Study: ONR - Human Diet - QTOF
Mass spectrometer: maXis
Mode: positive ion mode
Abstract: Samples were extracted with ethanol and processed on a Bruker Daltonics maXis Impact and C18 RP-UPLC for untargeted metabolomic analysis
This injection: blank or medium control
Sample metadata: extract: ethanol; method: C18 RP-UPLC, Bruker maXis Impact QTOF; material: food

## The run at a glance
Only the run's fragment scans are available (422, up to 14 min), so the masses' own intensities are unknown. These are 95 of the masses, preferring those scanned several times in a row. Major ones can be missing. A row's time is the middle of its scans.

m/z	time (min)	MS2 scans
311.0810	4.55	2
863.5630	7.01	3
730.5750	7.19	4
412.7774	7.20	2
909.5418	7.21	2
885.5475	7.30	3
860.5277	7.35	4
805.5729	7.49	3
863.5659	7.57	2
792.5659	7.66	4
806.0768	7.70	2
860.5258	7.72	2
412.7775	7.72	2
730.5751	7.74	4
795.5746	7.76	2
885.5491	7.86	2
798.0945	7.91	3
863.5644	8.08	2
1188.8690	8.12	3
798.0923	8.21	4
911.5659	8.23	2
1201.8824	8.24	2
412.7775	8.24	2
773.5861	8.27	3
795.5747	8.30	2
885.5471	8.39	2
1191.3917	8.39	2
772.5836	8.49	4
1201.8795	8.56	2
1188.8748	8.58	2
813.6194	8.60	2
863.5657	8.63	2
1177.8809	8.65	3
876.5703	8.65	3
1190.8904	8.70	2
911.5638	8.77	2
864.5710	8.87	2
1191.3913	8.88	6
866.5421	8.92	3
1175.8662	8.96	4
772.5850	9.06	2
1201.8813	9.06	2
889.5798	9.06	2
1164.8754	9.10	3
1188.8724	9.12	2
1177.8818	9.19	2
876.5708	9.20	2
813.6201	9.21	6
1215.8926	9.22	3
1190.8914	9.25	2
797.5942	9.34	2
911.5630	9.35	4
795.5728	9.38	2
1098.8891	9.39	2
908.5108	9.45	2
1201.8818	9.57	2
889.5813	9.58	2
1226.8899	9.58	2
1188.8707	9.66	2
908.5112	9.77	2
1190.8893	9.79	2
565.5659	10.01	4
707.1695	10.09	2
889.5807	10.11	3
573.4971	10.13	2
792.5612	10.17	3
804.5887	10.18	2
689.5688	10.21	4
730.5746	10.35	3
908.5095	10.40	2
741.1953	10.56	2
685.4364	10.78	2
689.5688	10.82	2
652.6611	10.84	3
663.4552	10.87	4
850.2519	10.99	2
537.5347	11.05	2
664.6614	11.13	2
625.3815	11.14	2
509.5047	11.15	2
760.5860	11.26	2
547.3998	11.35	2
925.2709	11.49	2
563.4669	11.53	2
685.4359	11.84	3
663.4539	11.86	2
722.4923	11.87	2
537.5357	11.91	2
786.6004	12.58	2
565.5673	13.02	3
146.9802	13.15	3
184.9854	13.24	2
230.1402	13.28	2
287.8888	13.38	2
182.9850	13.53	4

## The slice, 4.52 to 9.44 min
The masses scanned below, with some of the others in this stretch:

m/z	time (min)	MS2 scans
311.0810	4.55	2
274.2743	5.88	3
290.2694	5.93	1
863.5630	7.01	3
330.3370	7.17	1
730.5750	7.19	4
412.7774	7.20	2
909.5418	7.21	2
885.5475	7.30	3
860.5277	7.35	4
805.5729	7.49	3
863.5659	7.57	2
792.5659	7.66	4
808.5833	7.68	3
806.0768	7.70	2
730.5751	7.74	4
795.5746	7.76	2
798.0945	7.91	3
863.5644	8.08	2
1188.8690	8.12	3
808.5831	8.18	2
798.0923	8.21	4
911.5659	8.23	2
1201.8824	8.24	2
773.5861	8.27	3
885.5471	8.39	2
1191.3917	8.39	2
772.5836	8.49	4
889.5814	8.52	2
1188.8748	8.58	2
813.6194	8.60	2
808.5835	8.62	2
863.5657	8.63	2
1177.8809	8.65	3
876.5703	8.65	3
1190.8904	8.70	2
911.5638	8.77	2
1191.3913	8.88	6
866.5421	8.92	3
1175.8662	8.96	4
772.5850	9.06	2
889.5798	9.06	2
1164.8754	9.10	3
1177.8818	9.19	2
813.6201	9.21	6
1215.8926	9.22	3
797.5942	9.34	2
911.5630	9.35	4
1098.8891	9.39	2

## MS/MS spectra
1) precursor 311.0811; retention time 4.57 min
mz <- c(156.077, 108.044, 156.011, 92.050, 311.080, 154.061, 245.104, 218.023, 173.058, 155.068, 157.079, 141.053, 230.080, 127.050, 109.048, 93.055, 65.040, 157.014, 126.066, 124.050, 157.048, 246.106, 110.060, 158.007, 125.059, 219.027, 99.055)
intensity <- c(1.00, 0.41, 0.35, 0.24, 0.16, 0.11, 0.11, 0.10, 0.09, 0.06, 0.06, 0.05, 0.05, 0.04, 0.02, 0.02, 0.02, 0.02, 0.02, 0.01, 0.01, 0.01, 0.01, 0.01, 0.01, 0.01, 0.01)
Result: Likely Sulfadimethoxine, COc1cc(NS(=O)(=O)c2ccc(N)cc2)nc(OC)n1 (C12H14N4O4S, [M+H]+). Estimated probability 0.79. Likely class: Benzene and substituted derivatives.
Peaks: 92.050 C6H6N+ from *c1ccc(N)cc1; 108.044 C6H6NO+; 154.061 C6H8N3O2+ from *Nc1cc(OC)nc(OC)n1; 156.011 C6H6NO2S+ from *S(=O)(=O)c1ccc(N)cc1; 156.077 C6H10N3O2+ from *Nc1cc(OC)nc(OC)n1; 218.023 C6H8N3O4S+ from *S(=O)(=O)Nc1cc(OC)nc(OC)n1; 245.104 C12H13N4O2+ loss of H2O2S; 311.080 C12H15N4O4S+ (precursor)
Structure candidates for C12H14N4O4S [M+H]+, most likely first: Sulfadimethoxine, COc1cc(NS(=O)(=O)c2ccc(N)cc2)nc(OC)n1, p=0.79; sulphamoprine, COc1cc(OC)nc(NS(=O)(=O)c2ccc(N)cc2)n1, p=0.09; Sulfadoxine, COc1ncnc(NS(=O)(=O)c2ccc(N)cc2)c1OC, p=0.05; other, p=0.07

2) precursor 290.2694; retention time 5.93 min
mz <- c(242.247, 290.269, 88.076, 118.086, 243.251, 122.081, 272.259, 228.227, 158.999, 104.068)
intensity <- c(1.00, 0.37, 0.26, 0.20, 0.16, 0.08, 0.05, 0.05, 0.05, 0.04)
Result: Ion C16H36NO3+, likely [M+H]+ of C16H35NO3; structure open. Estimated probability 0.81. Likely class: Organonitrogen compounds.
Peaks: 88.076 C4H10NO+; 118.086 C5H12NO2+ loss of C11H24O; 122.081 C4H12NO3+ loss of C12H24; 242.247 C15H32NO+ loss of CH4O2; 272.259 C16H34NO2+ loss of H2O; 290.269 C16H36NO3+ (precursor)
Structure candidates for C16H35NO3 [M+H]+, most likely first: N,N-bis(2-hydroxyethyl)dodecan-1-amine oxide, CCCCCCCCCCCC[N+]([O-])(CCO)CCO, p=0.46; other, p=0.54

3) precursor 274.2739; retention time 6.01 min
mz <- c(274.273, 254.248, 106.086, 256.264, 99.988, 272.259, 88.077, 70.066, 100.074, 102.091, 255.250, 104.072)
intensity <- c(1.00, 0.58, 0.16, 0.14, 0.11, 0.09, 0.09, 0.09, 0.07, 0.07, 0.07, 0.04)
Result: Composition C16H36NO2+; not identified further.

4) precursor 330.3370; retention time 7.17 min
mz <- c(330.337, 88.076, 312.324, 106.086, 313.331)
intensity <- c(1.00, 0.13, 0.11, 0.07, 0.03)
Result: Composition C20H44NO2+; not identified further. Estimated probability 1.00.

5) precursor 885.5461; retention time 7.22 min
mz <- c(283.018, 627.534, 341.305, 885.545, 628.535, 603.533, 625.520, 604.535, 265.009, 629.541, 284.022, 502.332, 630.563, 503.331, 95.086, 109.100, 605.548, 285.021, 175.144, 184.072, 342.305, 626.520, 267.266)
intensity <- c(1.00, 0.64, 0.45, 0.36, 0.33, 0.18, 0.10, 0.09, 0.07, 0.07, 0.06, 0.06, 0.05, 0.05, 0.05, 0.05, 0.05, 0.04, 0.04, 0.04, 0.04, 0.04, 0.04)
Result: Composition C45H83NaO13P+; not identified further. Estimated probability 0.93. Likely class: Glycerophospholipids.
Peaks: 95.086 C7H11+; 109.100 C8H13+; 265.009 C6H11NaO8P+; 341.305 C21H41O3+; 605.548 C37H74NaO4+; 625.520 C41H69O4+; 885.545 C45H83NaO13P+ (precursor)

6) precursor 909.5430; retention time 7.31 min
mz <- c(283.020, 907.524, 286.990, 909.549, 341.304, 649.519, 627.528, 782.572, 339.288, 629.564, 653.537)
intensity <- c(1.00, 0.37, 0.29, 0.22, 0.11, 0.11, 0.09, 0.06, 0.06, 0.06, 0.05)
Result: Ion C47H83NaO13P+, likely [M+Na]+ of C47H83O13P; structure open. Estimated probability 0.77. Likely class: Glycerophospholipids.
Peaks: 283.020 C6H13NaO9P+; 339.288 C19H40NaO3+; 649.519 C43H69O4+; 909.549 C47H83NaO13P+ (precursor)

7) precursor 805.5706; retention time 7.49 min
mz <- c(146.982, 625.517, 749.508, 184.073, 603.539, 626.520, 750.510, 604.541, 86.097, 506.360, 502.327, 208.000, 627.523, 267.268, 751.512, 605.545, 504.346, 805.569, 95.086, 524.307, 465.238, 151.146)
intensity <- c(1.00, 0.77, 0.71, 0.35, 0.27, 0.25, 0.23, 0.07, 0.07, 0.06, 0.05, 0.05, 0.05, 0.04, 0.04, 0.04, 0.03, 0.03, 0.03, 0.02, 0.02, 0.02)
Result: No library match. Formula: undetermined. Mass differences fit C4H8 to 749.508.

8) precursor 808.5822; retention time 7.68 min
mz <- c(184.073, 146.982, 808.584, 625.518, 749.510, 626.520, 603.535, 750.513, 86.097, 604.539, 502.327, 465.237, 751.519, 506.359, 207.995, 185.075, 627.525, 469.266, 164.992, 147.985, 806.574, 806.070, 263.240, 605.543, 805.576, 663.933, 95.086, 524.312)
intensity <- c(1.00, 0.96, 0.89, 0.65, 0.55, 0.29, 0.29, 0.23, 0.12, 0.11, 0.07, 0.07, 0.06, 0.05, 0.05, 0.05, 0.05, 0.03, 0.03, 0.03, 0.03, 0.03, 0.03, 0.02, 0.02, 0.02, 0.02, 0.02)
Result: Composition C44H84NNaO8P+; not identified further. Estimated probability 0.92. Likely class: Glycerophospholipids. A better scan would help confirm this.
Peaks: 86.097 C5H12N+; 465.237 C23H39NaO6P+; 502.327 C24H50NNaO6P+; 603.535 C39H71O4+; 749.510 C41H75NaO8P+ loss of C3H9N; 808.584 C44H84NNaO8P+ (precursor)

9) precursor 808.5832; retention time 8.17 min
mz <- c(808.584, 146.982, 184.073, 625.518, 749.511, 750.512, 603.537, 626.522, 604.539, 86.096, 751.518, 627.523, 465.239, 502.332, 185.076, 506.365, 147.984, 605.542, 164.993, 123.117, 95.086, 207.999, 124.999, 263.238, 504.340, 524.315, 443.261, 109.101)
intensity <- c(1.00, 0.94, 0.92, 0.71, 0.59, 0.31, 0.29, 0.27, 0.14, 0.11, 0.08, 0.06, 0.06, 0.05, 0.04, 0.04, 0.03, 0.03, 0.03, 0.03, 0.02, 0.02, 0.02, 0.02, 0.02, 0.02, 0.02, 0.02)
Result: Composition C44H84NNaO8P+; not identified further. Estimated probability 0.93. Likely class: Glycerophospholipids. A better scan would help confirm this.
Peaks: 86.096 C5H12N+; 603.537 C42H69NO+•; 749.511 C41H75NaO8P+ loss of C3H9N; 808.584 C44H84NNaO8P+ (precursor)

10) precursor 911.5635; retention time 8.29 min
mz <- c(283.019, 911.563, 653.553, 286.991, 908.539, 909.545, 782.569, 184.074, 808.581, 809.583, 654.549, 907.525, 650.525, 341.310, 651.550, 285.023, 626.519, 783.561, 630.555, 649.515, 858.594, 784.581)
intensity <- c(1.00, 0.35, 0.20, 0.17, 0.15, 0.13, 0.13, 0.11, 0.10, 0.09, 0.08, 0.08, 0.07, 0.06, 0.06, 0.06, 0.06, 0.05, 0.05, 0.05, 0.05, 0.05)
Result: Likely the lipid PI 38:3 (C47H85O13P, [M+Na]+). Estimated probability 0.73.
Peaks: 283.019 C6H13NaO9P+; 911.563 C47H85NaO13P+ (precursor)

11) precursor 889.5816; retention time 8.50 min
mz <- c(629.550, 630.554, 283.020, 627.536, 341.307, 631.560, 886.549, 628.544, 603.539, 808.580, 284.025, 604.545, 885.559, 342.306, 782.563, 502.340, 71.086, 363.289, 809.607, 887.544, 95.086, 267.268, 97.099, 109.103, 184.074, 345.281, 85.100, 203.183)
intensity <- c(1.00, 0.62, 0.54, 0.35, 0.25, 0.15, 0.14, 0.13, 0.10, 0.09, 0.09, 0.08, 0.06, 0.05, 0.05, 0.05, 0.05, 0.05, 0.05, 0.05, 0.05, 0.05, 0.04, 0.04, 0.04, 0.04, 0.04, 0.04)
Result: Ion C47H86O13P+, likely [M+H]+ of C47H85O13P; structure open.

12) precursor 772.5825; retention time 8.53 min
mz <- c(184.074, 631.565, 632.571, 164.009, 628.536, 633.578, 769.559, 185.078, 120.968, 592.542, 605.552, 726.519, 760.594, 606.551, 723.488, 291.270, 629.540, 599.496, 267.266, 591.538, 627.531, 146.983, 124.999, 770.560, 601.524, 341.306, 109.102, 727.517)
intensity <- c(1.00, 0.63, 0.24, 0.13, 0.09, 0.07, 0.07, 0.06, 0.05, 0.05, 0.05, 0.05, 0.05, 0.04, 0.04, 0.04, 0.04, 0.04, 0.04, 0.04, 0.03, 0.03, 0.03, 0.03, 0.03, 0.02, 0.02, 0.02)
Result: Composition C43H83NO8P+; not identified further. Estimated probability 0.98.
Peaks: 120.968 C2H2O4P+; 592.542 C34H75NO4P+ loss of C9H8O4; 605.552 C39H73O4+ loss of C4H10NO4P; 631.565 C41H75O4+ loss of C2H8NO4P

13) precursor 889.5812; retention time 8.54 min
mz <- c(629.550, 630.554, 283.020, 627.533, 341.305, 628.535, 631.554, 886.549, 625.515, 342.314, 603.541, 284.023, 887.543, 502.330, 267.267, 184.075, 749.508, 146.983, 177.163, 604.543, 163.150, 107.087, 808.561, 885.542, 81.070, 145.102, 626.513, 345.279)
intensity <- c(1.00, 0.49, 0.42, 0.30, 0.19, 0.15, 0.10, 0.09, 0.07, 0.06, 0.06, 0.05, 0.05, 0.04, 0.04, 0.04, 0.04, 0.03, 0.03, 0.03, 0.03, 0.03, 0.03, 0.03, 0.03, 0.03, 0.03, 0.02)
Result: Ion C47H86O13P+, likely [M+H]+ of C47H85O13P; structure open. Estimated probability 0.96. Likely class: Glycerophospholipids.
Peaks: 341.305 C21H41O3+; 627.533 C41H71O4+; 629.550 C41H73O4+

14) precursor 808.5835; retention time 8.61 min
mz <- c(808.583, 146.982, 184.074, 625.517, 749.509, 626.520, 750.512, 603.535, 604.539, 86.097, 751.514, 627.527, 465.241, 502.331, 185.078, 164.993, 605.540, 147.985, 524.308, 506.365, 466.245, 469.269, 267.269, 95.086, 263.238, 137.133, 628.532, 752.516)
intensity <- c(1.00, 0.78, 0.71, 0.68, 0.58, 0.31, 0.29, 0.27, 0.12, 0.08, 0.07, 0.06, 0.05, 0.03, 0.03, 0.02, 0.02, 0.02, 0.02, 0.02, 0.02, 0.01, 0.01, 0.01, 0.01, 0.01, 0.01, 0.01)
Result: Best ion formula, uncertain: C44H84NNaO8P+. Estimated probability 0.83. Likely class: Glycerophospholipids. A better scan would help confirm this.
Peaks: 86.097 C5H12N+; 603.535 C39H71O4+; 749.509 C41H75NaO8P+ loss of C3H9N; 808.583 C44H84NNaO8P+ (precursor)

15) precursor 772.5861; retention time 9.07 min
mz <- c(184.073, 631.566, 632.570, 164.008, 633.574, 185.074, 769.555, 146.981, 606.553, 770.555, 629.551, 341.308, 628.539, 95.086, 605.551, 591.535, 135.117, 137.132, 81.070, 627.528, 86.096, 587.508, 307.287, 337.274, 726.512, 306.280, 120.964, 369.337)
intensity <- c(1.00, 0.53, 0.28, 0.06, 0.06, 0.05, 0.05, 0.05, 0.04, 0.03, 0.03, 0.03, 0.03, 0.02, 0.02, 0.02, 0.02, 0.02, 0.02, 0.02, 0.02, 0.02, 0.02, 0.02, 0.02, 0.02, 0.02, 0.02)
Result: Composition C43H83NO8P+; not identified further. Estimated probability 0.98. Likely class: Glycerophospholipids.
Peaks: 631.566 C41H75O4+ loss of C2H8NO4P

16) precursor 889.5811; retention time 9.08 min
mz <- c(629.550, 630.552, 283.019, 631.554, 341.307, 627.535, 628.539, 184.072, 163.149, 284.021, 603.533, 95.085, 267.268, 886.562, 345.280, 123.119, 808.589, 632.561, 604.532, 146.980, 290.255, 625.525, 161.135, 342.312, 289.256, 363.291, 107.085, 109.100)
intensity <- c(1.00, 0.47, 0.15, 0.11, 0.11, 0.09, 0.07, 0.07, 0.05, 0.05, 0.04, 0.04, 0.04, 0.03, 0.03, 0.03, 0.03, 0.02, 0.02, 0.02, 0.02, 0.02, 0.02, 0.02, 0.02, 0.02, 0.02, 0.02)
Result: Ion C47H86O13P+, likely [M+H]+ of C47H85O13P; structure open. Estimated probability 0.97.
Peaks: 163.149 C12H19+; 603.533 C39H71O4+; 627.535 C41H71O4+; 629.550 C41H73O4+

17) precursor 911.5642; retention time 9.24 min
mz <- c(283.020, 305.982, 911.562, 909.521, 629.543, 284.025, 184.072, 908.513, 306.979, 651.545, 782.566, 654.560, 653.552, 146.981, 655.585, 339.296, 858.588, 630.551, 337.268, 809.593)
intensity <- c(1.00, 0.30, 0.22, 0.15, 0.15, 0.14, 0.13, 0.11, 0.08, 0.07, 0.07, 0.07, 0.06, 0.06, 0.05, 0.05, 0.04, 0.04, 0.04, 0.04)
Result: Ion C47H85NaO13P+, likely [M+Na]+ of C47H85O13P; structure open. Estimated probability 0.89. Likely class: Glycerophospholipids.
Peaks: 283.020 C6H13NaO9P+; 651.545 C38H77NaO4P+; 653.552 C43H73O4+; 655.585 C40H79O6+; 911.562 C47H85NaO13P+ (precursor)

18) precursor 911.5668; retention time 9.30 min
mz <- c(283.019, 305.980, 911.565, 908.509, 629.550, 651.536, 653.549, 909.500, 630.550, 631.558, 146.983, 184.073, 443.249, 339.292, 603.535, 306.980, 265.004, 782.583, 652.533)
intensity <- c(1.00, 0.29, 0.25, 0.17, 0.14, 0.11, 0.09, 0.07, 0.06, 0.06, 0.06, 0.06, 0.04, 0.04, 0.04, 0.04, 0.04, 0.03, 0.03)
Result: Ion C47H85NaO13P+, likely [M+Na]+ of C47H85O13P; structure open. Estimated probability 0.90.
Peaks: 283.019 C6H13NaO9P+; 603.535 C39H71O4+; 629.550 C41H73O4+; 651.536 C43H71O4+; 911.565 C47H85NaO13P+ (precursor)

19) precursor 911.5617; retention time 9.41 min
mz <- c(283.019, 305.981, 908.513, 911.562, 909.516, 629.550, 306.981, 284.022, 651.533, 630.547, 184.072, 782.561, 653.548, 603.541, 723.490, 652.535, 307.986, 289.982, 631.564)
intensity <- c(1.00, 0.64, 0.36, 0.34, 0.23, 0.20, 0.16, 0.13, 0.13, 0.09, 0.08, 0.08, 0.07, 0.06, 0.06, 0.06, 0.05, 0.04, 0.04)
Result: Ion C47H85NaO13P+, likely [M+Na]+ of C47H85O13P; structure open.

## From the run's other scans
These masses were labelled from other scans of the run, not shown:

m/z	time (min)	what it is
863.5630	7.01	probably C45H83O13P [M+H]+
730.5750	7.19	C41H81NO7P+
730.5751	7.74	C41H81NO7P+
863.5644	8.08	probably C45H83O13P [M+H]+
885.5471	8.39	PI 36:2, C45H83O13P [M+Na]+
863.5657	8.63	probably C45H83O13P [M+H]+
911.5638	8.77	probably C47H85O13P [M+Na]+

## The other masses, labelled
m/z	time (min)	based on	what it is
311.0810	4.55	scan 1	likely Sulfadimethoxine, C12H14N4O4S [M+H]+, often an added standard
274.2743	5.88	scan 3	probably C16H36NO2+
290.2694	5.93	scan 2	probably C16H35NO3 [M+H]+
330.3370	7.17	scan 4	C20H44NO2+
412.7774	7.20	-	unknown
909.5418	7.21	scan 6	probably C47H83O13P [M+Na]+
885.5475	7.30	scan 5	C45H83NaO13P+
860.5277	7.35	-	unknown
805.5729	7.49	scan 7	unknown
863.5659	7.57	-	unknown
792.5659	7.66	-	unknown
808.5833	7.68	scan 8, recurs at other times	probably C44H84NNaO8P+ (perhaps background, or a peak's tail)
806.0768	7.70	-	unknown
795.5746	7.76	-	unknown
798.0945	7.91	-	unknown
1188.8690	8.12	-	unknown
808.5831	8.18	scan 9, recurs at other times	probably C44H84NNaO8P+ (perhaps background, or a peak's tail)
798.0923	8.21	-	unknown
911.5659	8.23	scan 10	likely PI 38:3, C47H85O13P [M+Na]+
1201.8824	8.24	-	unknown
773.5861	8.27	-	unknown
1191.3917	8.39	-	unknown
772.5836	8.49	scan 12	C43H83NO8P+
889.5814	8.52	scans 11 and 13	probably C47H85O13P [M+H]+
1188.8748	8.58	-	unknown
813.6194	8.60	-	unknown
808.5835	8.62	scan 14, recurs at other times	tentatively C44H84NNaO8P+ (perhaps background, or a peak's tail)
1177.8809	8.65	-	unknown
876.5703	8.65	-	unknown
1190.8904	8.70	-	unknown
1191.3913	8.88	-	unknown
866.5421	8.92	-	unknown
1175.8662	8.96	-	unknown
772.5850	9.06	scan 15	C43H83NO8P+
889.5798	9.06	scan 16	probably C47H85O13P [M+H]+
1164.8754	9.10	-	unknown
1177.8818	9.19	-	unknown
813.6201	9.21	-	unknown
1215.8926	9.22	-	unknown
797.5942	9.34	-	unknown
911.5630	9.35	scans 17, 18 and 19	probably C47H85O13P [M+Na]+
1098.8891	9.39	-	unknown